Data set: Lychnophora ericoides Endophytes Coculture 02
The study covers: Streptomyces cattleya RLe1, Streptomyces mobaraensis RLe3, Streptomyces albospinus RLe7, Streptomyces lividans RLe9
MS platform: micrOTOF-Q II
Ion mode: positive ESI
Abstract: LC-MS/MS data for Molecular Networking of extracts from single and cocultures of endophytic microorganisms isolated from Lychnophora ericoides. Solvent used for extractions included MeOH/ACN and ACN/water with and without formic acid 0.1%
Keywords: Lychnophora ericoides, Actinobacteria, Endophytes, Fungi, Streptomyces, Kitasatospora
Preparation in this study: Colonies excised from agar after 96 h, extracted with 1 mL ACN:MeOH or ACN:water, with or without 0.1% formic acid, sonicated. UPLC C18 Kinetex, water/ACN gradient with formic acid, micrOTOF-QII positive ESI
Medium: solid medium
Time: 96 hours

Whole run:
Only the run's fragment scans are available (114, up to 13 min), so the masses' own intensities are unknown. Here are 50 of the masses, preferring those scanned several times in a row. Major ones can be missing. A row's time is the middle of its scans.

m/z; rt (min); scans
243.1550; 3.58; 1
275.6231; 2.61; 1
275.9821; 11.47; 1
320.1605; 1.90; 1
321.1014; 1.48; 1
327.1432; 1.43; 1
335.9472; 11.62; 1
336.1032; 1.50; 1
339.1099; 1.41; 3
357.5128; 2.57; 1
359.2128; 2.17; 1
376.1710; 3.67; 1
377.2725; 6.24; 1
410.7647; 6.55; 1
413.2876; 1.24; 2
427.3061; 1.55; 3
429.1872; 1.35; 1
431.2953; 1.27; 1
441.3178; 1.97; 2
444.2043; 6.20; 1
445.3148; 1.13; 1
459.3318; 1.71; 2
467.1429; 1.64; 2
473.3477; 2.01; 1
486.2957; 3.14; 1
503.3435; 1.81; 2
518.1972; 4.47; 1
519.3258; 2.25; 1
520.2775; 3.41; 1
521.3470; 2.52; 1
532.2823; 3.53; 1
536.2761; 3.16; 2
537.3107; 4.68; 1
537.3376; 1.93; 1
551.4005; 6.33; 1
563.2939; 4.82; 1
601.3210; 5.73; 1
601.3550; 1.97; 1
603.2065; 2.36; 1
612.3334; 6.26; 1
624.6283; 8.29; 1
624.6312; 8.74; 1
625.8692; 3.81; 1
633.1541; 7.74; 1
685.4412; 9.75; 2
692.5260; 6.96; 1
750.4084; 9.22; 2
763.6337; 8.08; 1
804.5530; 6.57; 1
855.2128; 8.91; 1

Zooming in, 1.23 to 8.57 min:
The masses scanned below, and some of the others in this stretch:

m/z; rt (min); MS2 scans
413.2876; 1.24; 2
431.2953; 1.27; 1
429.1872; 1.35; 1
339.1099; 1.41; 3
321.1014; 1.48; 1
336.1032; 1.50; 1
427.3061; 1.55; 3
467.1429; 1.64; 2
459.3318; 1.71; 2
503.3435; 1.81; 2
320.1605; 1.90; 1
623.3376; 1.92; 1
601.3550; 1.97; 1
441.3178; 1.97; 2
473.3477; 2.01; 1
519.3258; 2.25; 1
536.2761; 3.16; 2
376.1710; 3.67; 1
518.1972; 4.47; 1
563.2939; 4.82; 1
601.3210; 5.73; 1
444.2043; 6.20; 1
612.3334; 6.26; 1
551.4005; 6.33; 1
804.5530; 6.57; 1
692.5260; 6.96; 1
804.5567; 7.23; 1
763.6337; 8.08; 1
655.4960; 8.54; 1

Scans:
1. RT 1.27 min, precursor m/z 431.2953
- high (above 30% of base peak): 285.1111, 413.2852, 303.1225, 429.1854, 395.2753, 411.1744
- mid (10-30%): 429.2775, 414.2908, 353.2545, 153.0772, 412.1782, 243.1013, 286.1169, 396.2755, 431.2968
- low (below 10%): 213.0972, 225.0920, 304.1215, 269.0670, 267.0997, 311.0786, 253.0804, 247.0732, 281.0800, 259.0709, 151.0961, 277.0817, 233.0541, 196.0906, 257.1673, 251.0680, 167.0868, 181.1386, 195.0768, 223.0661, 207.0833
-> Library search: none. Formula: undetermined. Losses from the precursor: H2O to 413.2852, 2 H2O to 395.2753.

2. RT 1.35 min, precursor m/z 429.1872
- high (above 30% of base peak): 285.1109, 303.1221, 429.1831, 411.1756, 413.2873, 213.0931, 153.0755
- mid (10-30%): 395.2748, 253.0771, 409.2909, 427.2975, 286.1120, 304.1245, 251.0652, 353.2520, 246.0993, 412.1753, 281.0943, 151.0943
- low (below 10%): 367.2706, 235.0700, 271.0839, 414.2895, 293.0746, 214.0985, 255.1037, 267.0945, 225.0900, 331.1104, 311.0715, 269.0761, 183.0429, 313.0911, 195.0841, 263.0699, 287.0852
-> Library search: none. Ranked ion formulas (unconfirmed): C19H29N2O9+ 0.31. Losses from the precursor: H2O to 411.1756.

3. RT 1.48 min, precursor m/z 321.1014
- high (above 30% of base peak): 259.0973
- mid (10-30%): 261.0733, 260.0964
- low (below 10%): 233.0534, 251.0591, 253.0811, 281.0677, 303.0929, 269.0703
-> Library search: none. Formula: undetermined.

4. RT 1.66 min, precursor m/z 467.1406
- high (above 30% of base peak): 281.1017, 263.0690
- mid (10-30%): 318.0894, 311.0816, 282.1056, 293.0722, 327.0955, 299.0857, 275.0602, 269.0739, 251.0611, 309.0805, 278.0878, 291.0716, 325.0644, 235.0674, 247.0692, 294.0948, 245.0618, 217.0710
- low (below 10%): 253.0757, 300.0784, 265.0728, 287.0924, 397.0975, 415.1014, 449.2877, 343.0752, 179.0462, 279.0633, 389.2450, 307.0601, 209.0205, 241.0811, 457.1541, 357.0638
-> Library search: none. Ranked ion formulas (unconfirmed): C19H23N4O10+ 0.20.

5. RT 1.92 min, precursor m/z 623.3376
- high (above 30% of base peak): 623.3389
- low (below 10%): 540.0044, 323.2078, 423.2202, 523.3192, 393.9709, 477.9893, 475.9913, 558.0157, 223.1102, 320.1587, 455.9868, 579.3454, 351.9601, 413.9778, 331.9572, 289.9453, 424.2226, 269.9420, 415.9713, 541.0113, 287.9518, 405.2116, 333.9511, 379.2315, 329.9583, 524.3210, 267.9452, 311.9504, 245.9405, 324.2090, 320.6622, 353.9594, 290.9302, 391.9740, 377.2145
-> Best ion formula, uncertain: C27H48N6NaO9+.

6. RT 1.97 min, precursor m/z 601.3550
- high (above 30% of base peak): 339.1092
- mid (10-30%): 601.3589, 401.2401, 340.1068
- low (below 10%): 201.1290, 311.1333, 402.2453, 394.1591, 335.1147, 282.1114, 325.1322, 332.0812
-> [M+H]+ of C27H48N6O9; best candidate, uncertain: deferrioxamine E, O=C1CCC(O)=NCCCCCN(O)C(=O)CCC(O)=NCCCCCN(O)C(=O)CCC(O)=NCCCCCN1O.
Assigned peaks: m/z 201.1290 C14H17O+; m/z 339.1092 C16H19O8+; m/z 340.1068 C9H18N5O9+; m/z 401.2401 C18H33N4O6+; m/z 601.3589 C27H49N6O9+ (precursor)
Structure candidates for C27H48N6O9 [M+H]+, most likely first: deferrioxamine E, O=C1CCC(O)=NCCCCCN(O)C(=O)CCC(O)=NCCCCCN(O)C(=O)CCC(O)=NCCCCCN1O, p=0.56; none of these, p=0.44

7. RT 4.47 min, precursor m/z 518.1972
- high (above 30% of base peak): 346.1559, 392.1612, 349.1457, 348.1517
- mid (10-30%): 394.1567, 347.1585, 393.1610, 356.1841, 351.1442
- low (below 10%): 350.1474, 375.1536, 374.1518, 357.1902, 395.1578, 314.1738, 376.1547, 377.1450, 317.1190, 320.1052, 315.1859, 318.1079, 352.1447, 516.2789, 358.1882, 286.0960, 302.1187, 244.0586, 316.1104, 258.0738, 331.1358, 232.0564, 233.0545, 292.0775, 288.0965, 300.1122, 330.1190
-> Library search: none. Ranked ion formulas (unconfirmed): C21H32N3O12+ 0.12.

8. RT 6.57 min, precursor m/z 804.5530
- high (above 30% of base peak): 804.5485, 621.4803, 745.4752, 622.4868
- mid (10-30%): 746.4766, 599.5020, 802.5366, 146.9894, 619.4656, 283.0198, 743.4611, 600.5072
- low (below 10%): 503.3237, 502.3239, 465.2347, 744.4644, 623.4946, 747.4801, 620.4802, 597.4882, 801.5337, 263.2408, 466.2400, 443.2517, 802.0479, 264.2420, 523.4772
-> Likely formula C44H80NO8P ([M+Na]+, ion C44H80NNaO8P+). Class: Glycerophospholipids.
Assigned peaks: m/z 465.2347 C23H39NaO6P+; m/z 523.4772 C33H63O4+; m/z 745.4752 C41H71NaO8P+; m/z 746.4766 C40H70NNaO8P+; m/z 804.5485 C44H80NNaO8P+ (precursor)

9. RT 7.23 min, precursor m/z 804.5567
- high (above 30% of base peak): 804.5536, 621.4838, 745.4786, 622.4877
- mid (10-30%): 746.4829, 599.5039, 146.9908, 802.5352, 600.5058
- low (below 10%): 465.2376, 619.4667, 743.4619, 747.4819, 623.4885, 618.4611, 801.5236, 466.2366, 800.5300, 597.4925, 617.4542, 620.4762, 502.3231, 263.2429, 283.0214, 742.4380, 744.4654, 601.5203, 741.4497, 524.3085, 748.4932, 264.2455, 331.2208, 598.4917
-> Likely formula C44H80NO8P ([M+Na]+, ion C44H80NNaO8P+). Class: Glycerophospholipids.
Assigned peaks: m/z 502.3231 C24H50NNaO6P+; m/z 745.4786 C41H71NaO8P+; m/z 804.5536 C44H80NNaO8P+ (precursor)

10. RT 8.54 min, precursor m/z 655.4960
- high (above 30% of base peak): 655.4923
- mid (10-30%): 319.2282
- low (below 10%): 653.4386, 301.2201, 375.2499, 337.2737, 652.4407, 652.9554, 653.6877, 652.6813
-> Best ion formula, uncertain: C39H68NaO6+.

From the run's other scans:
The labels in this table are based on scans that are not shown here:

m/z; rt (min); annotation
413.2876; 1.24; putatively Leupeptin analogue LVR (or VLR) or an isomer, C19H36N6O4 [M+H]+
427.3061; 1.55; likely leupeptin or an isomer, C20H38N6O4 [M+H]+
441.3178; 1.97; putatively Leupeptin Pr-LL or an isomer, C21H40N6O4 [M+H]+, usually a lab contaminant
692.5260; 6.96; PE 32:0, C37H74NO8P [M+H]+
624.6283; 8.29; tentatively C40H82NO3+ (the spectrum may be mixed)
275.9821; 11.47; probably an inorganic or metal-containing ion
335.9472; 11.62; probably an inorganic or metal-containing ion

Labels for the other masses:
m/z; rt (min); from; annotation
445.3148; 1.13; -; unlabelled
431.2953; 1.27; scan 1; unlabelled
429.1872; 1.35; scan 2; unlabelled
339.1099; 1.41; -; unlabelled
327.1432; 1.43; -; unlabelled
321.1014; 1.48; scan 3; unlabelled
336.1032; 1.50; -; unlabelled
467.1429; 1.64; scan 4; unlabelled
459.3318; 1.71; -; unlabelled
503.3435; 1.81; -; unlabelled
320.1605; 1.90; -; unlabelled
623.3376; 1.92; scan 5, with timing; probably [M+Na]+ of the molecule that gives 601.3550 (tentatively deferrioxamine E)
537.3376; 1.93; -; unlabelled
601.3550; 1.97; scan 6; tentatively deferrioxamine E, C27H48N6O9 [M+H]+
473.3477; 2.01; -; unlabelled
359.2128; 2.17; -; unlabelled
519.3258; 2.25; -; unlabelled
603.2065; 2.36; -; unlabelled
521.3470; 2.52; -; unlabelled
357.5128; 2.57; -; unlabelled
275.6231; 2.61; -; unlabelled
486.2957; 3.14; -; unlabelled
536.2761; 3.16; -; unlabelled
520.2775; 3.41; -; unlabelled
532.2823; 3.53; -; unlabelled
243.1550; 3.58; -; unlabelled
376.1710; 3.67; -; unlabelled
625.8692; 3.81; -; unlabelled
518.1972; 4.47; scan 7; unlabelled
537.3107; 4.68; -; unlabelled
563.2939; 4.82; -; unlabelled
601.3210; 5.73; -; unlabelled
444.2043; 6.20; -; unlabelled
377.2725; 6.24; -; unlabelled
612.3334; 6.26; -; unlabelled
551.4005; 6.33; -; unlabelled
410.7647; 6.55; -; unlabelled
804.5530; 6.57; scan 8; probably C44H80NO8P [M+Na]+
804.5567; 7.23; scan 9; probably C44H80NO8P [M+Na]+
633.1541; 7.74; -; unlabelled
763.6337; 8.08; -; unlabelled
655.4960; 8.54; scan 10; tentatively C39H68NaO6+
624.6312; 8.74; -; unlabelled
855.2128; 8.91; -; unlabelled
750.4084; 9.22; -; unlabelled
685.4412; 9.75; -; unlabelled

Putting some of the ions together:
- At 1.97 min, 2 masses probably come from one molecule, tentatively deferrioxamine E (C27H48N6O9): 601.3550 [M+H]+ and 623.3376 [M+Na]+.